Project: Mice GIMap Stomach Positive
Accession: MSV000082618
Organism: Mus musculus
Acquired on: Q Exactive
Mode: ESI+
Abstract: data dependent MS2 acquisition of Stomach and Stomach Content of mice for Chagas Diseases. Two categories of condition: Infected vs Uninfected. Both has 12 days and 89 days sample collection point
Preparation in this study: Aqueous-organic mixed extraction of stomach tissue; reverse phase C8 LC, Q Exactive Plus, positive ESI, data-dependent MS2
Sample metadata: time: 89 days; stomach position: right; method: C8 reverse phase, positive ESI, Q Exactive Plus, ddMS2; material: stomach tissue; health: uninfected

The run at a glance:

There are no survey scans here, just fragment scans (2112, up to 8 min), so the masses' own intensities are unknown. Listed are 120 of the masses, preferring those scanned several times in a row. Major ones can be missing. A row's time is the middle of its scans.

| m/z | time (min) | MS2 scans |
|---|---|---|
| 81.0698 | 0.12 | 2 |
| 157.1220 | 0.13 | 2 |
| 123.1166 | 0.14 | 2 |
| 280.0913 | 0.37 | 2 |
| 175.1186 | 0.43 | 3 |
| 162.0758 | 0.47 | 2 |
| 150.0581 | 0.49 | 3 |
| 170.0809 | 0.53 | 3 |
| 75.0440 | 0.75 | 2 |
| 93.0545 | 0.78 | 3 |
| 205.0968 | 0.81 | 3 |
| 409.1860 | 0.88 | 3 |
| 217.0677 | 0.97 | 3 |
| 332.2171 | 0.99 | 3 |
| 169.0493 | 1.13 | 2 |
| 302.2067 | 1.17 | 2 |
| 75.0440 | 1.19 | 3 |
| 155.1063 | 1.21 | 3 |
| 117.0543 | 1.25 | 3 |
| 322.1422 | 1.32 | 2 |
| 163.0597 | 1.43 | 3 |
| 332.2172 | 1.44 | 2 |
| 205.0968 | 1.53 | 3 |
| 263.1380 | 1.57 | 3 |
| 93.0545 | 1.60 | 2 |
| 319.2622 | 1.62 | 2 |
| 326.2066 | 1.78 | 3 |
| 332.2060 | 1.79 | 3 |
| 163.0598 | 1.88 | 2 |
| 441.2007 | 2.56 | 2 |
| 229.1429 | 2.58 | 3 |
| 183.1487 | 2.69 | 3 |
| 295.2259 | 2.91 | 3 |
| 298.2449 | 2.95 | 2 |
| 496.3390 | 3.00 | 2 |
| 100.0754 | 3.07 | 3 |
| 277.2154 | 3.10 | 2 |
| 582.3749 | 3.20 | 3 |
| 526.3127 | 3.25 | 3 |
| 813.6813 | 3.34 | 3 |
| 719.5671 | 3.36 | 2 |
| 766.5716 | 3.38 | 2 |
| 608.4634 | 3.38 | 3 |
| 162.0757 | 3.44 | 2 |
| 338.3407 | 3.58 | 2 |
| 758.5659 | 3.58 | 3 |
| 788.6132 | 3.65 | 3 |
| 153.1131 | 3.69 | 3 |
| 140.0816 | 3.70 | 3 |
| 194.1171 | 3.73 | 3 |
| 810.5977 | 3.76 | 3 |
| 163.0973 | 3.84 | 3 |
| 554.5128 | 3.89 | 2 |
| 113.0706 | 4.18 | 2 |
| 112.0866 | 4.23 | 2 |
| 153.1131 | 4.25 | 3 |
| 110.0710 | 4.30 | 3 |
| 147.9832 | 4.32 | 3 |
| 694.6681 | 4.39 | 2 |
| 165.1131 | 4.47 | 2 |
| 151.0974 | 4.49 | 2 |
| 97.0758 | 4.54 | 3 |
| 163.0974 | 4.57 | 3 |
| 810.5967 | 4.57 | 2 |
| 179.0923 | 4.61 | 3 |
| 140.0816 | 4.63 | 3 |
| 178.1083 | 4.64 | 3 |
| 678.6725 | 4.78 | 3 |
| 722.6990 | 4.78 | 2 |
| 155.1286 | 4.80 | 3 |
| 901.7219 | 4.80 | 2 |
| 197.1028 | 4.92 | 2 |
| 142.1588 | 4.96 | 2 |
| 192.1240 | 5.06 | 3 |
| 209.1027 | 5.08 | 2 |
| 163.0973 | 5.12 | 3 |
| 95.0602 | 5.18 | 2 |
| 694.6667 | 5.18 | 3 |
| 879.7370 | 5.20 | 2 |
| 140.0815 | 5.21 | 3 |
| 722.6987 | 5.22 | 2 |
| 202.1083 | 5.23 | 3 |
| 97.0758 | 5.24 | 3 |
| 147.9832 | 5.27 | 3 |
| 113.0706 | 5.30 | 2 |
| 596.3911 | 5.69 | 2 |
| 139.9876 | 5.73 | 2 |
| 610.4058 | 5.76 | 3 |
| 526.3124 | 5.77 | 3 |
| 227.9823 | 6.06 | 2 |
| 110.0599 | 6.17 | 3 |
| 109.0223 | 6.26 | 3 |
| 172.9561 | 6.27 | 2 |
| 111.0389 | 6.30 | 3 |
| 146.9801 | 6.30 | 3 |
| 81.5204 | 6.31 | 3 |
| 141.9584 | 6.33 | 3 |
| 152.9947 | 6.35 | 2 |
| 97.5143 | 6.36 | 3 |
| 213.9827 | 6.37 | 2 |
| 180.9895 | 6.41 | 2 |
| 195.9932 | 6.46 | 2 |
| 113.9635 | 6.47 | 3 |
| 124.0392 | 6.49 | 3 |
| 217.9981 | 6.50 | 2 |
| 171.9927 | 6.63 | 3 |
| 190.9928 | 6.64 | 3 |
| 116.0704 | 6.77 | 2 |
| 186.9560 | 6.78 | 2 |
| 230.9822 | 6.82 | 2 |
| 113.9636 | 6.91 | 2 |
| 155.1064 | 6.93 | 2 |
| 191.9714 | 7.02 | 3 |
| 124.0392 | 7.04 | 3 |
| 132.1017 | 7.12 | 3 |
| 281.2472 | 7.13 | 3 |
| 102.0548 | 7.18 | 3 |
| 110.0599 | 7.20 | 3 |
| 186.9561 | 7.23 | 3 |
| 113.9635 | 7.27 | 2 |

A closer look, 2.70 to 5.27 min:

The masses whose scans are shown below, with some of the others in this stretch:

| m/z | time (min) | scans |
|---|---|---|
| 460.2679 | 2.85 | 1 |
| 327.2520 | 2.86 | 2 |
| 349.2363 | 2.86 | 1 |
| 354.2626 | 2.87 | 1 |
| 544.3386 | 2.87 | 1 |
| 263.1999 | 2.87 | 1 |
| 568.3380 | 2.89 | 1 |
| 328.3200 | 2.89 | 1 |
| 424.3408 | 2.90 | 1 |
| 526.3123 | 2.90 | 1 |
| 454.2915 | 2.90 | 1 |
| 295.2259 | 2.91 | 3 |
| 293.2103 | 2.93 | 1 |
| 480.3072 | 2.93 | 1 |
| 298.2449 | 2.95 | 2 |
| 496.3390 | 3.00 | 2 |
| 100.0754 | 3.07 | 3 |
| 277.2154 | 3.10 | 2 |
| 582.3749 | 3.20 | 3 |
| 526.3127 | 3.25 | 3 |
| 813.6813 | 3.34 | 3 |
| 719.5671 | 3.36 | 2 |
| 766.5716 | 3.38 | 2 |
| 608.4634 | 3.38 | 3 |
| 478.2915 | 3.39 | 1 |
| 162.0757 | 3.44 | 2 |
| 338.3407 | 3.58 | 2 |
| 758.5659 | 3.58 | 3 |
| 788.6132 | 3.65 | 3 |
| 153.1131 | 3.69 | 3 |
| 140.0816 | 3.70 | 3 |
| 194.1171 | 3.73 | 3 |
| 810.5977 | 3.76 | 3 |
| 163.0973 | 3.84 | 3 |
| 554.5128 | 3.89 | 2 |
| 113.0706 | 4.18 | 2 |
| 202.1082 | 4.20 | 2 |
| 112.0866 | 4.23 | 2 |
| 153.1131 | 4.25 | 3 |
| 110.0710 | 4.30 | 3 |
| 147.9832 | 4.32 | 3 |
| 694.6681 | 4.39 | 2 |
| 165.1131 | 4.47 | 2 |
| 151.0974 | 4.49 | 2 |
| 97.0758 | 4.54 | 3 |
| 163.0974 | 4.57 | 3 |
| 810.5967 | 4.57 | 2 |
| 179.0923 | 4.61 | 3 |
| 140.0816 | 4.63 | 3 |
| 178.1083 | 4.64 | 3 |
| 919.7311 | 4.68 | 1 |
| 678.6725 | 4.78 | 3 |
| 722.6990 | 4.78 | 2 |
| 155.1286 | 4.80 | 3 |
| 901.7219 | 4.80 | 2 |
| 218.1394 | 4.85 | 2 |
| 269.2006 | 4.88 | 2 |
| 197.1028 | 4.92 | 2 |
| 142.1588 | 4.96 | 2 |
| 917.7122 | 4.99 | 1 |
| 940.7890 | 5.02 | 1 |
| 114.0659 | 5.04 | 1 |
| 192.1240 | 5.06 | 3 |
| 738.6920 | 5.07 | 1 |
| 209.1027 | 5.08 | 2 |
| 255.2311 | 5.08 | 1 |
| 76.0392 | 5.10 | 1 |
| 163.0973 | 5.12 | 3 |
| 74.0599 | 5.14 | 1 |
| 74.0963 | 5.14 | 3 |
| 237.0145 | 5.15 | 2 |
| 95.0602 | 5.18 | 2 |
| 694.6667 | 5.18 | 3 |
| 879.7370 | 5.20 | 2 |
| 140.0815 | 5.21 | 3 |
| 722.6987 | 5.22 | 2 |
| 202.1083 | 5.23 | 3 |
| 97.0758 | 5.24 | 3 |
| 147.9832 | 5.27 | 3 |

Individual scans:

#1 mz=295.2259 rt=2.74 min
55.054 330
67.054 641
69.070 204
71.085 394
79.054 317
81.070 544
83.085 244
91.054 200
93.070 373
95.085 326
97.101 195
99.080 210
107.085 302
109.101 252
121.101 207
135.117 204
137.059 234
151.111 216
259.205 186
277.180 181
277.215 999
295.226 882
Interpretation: Assigned product ions: 277.215 C18H29O2+, 67.054 C5H7+. The ion is C18H31O3+.

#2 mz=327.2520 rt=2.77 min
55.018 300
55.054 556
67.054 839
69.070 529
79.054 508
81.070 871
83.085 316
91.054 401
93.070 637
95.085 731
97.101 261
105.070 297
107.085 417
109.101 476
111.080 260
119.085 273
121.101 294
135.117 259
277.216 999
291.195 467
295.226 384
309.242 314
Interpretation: Peaks explained: 277.216 C18H29O2+, 81.070 C6H9+. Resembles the [M+H-H2O]+ spectrum of FA 18:1;O methyl ester (m/z 295.2632); the precursor differs by +O2. That gives C19H35O4+. The formula is firmer than the structure.

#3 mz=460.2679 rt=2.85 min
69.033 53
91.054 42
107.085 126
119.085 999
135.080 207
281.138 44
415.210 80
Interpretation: Fragments: 415.210 C24H31O6+, 281.138 C15H21O5+, 135.080 C9H11O+, 119.085 C9H11+, 107.085 C8H11+, 69.033 C4H5O+. Formula only (level 4): ion C26H38NO6+; adduct uncertain.

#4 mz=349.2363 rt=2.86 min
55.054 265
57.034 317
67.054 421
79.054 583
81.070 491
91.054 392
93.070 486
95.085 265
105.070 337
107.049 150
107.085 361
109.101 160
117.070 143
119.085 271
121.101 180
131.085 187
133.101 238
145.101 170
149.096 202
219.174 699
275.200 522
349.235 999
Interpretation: Assigned product ions: 275.200 C18H27O2+, 219.174 C15H23O+, 93.070 C7H9+, 81.070 C6H9+, 79.054 C6H7+, 67.054 C5H7+. The ion is C21H33O4+.

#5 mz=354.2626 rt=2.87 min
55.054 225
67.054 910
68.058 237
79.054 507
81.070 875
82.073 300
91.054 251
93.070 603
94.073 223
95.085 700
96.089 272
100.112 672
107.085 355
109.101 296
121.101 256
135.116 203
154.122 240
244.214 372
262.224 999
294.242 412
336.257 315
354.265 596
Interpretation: Losses from the precursor: C2H4O2 to 294.242. Fragments: 95.085 C7H11+, 81.070 C6H9+, 67.054 C5H7+. Ion C20H36NO4+, likely [M+H]+ of C20H35NO4; structure open.

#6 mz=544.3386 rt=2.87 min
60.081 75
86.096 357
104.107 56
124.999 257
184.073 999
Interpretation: The ion is C26H52NNaO7P+. Likely class: Glycerophospholipids. This ion alone may not settle the call.

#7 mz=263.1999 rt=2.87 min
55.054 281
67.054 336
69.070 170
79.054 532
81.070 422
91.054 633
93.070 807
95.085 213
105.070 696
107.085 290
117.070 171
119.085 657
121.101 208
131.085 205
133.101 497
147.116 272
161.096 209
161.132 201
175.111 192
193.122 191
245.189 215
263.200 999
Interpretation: Peaks explained: 105.070 C8H9+, 93.070 C7H9+. The ion is C17H27O2+.

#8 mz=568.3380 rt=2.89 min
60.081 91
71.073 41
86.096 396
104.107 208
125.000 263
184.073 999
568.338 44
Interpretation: Fragments are those of a lysophosphatidylcholine. Mass fits LPC 22:6, C30H50NO7P, as [M+H]+. The chain is known only by its carbons and double bonds.

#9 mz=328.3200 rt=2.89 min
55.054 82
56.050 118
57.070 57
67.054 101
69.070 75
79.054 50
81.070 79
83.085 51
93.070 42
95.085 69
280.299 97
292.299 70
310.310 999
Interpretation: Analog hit: SPB 17:1;O2 | [M+H]+ | delta +42.0470 | +C3H6. So [M+H]+ of C20H41NO2. Likely change: C3H6 more (longer chain). The scaffold is a hypothesis.

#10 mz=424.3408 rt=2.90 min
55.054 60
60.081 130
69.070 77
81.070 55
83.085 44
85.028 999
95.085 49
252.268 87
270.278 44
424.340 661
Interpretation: Peaks explained: 252.268 C17H34N+, 85.028 C4H5O2+, 60.081 C3H10N+. The ion is C25H46NO4+. Likely class: Fatty Acyls.

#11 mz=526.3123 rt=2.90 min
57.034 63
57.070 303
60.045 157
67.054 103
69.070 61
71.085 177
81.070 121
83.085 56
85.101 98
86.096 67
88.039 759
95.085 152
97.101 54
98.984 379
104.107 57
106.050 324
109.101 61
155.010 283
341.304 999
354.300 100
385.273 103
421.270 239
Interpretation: Fragment formulas: 341.304 C21H41O3+, 88.039 C3H6NO2+. [M+H]+ of LPS 18:0, C24H48NO9P.

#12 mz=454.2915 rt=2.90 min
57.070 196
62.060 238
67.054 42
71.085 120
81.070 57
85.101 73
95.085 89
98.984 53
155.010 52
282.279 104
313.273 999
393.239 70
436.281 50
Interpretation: Peaks explained: 313.273 C19H37O3+, 282.279 C18H36NO+, 95.085 C7H11+, 71.085 C5H11+, 62.060 C2H8NO+, 57.070 C4H9+. Lipid: LPE 16:0 (C21H44NO7P, [M+H]+). Branching and the place of the chain on the backbone are not determined.

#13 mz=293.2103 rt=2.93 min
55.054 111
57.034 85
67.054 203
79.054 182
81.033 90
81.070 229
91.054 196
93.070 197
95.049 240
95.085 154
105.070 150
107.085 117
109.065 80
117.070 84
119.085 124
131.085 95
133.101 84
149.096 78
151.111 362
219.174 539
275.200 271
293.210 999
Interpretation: Fragments: 219.174 C15H23O+, 151.111 C10H15O+. The ion is C18H29O3+.

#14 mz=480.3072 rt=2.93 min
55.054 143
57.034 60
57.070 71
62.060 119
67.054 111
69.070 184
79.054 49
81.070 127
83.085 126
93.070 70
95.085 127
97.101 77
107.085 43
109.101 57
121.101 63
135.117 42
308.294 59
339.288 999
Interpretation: Fragment formulas: 339.288 C21H39O3+, 69.070 C5H9+. [M+H]+ of LPE 18:1, C23H46NO7P (rule-based lipid annotation).

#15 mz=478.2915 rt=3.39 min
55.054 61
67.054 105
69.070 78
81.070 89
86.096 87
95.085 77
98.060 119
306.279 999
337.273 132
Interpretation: Losses from the precursor: C2H8NO4P to 337.273. Fragments: 337.273 C21H37O3+, 306.279 C20H36NO+, 98.060 C5H8NO+, 67.054 C5H7+. [M+H]+ of C23H44NO7P; probably GP-NAE 18:2, CCCCCC=CCC=CCCCCCCCC(=O)NCCOP(=O)(O)OCC(O)CO or a near isomer. Likely class: Glycerophospholipids.

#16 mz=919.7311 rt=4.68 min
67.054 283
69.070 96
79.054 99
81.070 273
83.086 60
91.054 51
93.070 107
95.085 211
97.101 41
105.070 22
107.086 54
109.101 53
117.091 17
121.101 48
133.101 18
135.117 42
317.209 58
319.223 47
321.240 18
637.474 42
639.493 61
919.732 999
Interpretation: Peaks explained: 95.085 C7H11+, 93.070 C7H9+, 81.070 C6H9+, 79.054 C6H7+, 69.070 C5H9+, 67.054 C5H7+. Ion formula probably C57H100NaO7+.

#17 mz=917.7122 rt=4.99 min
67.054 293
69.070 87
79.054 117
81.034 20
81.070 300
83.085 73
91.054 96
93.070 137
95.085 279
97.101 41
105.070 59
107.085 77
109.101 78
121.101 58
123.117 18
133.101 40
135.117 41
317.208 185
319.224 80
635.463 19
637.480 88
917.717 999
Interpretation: Small ions: 95.085 C7H11+, 93.070 C7H9+, 81.070 C6H9+, 79.054 C6H7+, 67.054 C5H7+.

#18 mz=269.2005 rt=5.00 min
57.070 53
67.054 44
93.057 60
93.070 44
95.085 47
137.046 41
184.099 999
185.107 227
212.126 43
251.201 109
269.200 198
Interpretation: Assigned ions: 185.107 C12H13N2+, 95.085 C7H11+, 93.070 C7H9+, 57.070 C4H9+. Likely 6PPD, CC(C)CC(C)Nc1ccc(Nc2ccccc2)cc1 (C18H24N2, [M+H]+). Likely class: Organonitrogen compounds.
Chance of each structure for C18H24N2 [M+H]+:
  0.83 6PPD, CC(C)CC(C)Nc1ccc(Nc2ccccc2)cc1
  0.17 something else

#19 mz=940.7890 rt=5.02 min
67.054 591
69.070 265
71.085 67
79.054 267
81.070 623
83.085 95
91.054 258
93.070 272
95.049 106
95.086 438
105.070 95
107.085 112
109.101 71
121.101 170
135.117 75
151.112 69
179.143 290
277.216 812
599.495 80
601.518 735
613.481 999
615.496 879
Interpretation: Assigned ions: 615.496 C39H67O5+, 613.481 C39H65O5+, 601.518 C39H69O4+, 277.216 C18H29O2+. Ion formula probably C59H106NO7+.

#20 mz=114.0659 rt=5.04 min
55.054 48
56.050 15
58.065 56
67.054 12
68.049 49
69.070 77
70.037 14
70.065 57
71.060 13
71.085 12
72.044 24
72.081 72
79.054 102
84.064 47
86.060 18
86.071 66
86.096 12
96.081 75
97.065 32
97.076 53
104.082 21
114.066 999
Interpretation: Losses from the precursor: CO to 86.071, HNCO to 71.060. Fragments: 86.071 C3H8N3+, 72.044 C3H6NO+, 71.060 C3H7N2+, 58.065 C3H8N+, 56.050 C3H6N+. The ion is C4H8N3O+.

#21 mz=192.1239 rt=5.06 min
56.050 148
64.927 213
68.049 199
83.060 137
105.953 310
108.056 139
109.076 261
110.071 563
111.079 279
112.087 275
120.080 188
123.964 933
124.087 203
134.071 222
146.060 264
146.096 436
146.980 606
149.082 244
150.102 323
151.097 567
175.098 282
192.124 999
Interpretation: Losses from the precursor: NH3 to 175.098. Peaks explained: 175.098 C9H11N4+, 151.097 C7H11N4+, 150.102 C8H12N3+, 112.087 C5H10N3+, 110.071 C5H8N3+, 109.076 C6H9N2+. Ion formula probably C9H14N5+.

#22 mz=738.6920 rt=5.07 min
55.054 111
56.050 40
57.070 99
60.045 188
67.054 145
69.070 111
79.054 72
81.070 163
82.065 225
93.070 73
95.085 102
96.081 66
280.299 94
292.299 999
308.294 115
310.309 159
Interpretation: Assigned ions: 292.299 C20H38N+, 82.065 C5H8N+. Ion formula probably C46H92NO5+.

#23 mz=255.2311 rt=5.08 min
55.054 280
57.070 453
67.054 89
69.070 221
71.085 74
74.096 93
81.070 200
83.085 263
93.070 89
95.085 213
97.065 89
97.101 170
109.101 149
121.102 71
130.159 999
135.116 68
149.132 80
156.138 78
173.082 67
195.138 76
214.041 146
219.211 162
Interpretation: Losses from the precursor: 2 H2O to 219.211. Assigned ions: 83.085 C6H11+, 57.070 C4H9+, 55.054 C4H7+. The ion is C16H31O2+. Likely class: Fatty Acyls.

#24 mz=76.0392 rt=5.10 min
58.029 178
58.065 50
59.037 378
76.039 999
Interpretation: Losses from the precursor: H2O to 58.029. Ion C2H6NO2+, likely [M+H]+ of C2H5NO2; structure open.
Chance of each structure for C2H5NO2 [M+H]+:
  0.22 aci-nitroethane, CC=[N+]([O-])O
  0.11 Acetohydroxamic acid, CC(=O)NO
  0.04 N-hydroxy-N-methylformamide, CN(O)C=O
  0.03 N-methoxymethanimine oxide, C=[N+]([O-])OC
  0.60 something else

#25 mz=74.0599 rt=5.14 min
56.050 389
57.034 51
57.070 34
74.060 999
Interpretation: Losses from the precursor: NH3 to 57.034, H2O to 56.050. Assigned product ions: 57.034 C3H5O+, 56.050 C3H6N+. Tentatively Aminoacetone, CC(=O)CN (C3H7NO, [M+H]+).
Chance of each structure for C3H7NO [M+H]+:
  0.52 Aminoacetone, CC(=O)CN
  0.48 something else

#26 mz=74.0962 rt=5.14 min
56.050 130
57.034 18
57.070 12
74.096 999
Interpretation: Ion formula probably C4H12N+.

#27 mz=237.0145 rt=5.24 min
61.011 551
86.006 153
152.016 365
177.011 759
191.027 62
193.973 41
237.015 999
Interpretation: Fragment formulas: 177.011 C8H5N2OS+, 152.016 C7H6NOS+, 86.006 C3H4NS+, 61.011 C2H5S+. Tentatively 2-(4,5-dihydro-1,3-thiazol-2-yl)-1,3-benzothiazol-6-ol, Oc1ccc2nc(C3=NCCS3)sc2c1 (C10H8N2OS2, [M+H]+). Likely class: Benzothiazoles.
Chance of each structure for C10H8N2OS2 [M+H]+:
  0.54 2-(4,5-dihydro-1,3-thiazol-2-yl)-1,3-benzothiazol-6-ol, Oc1ccc2nc(C3=NCCS3)sc2c1
  0.46 something else

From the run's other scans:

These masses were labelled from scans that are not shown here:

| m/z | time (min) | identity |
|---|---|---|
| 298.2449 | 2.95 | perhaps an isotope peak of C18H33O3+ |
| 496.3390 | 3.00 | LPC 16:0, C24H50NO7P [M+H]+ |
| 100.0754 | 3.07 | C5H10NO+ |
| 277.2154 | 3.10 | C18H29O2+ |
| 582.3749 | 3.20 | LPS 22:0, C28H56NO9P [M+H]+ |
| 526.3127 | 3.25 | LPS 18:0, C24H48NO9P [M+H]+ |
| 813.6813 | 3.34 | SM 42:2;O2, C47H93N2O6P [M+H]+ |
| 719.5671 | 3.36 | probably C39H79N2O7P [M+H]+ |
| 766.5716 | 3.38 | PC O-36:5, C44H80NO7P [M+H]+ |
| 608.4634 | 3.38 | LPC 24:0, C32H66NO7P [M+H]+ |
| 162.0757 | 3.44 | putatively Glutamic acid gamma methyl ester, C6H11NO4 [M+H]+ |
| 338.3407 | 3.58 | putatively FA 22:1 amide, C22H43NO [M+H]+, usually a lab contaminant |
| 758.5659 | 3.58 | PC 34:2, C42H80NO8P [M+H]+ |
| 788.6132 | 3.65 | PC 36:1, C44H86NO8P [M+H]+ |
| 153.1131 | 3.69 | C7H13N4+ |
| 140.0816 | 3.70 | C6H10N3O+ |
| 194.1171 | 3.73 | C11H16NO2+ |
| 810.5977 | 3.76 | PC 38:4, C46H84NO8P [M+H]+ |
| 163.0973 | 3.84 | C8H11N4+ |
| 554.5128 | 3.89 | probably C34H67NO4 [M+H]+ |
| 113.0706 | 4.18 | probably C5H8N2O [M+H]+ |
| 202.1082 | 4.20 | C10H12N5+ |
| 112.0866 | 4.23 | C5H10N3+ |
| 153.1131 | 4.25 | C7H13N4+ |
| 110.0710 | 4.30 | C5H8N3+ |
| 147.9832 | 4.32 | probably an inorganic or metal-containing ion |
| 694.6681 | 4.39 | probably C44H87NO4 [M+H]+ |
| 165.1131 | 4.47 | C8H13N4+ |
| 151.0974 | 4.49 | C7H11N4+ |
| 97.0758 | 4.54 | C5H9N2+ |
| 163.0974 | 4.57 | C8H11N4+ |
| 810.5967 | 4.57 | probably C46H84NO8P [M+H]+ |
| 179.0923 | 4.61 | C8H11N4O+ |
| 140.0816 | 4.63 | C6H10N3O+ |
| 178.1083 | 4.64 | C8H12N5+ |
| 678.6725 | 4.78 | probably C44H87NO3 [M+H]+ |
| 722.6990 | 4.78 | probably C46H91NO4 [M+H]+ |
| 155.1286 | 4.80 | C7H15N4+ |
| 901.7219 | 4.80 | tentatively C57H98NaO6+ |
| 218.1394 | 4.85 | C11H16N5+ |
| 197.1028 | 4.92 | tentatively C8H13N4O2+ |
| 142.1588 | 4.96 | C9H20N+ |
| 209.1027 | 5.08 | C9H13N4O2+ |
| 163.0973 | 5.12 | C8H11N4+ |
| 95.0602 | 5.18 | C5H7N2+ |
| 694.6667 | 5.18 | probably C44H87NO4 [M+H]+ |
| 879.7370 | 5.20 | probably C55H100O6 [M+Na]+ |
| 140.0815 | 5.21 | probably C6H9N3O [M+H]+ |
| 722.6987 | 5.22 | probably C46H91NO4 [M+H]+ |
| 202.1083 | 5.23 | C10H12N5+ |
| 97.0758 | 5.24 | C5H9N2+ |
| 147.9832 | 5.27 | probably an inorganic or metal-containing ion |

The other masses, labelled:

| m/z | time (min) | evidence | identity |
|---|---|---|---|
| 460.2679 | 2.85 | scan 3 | C26H38NO6+ |
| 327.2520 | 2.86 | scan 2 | C19H35O4+ |
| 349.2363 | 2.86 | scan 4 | C21H33O4+ |
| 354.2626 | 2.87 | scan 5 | probably C20H35NO4 [M+H]+ |
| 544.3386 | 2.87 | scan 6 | probably C26H52NNaO7P+ |
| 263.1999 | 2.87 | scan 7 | C17H27O2+ |
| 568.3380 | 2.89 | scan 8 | LPC 22:6, C30H50NO7P [M+H]+ |
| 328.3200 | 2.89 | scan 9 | probably C20H41NO2 [M+H]+ |
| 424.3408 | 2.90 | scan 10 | C25H46NO4+ |
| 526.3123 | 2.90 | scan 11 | LPS 18:0, C24H48NO9P [M+H]+ |
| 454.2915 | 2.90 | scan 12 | LPE 16:0, C21H44NO7P [M+H]+ |
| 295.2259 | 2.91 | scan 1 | C18H31O3+ |
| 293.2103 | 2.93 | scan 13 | C18H29O3+ |
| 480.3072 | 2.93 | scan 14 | LPE 18:1, C23H46NO7P [M+H]+ |
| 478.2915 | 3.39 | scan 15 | likely GP-NAE 18:2 or an isomer, C23H44NO7P [M+H]+ |
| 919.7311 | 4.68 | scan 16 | tentatively C57H100NaO7+ |
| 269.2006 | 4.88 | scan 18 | likely 6PPD, C18H24N2 [M+H]+, usually a lab contaminant |
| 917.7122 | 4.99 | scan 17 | unknown |
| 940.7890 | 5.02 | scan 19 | tentatively C59H106NO7+ |
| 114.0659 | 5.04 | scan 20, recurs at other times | probably C4H8N3O+ (perhaps background, or a peak's tail) |
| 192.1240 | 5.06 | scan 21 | tentatively C9H14N5+ |
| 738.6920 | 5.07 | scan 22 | tentatively C46H92NO5+ |
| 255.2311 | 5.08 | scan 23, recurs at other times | C16H31O2+ (perhaps background, or a peak's tail) |
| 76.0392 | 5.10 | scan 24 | probably C2H5NO2 [M+H]+ |
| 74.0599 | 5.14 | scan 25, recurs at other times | tentatively Aminoacetone, C3H7NO [M+H]+ (perhaps background, or a peak's tail) |
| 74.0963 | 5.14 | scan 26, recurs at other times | tentatively C4H12N+ (perhaps background, or a peak's tail) |
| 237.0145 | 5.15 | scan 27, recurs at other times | tentatively 2-(4,5-dihydro-1,3-thiazol-2-yl)-1,3-benzothiazol-6-ol, C10H8N2OS2 [M+H]+ (perhaps background, or a peak's tail) |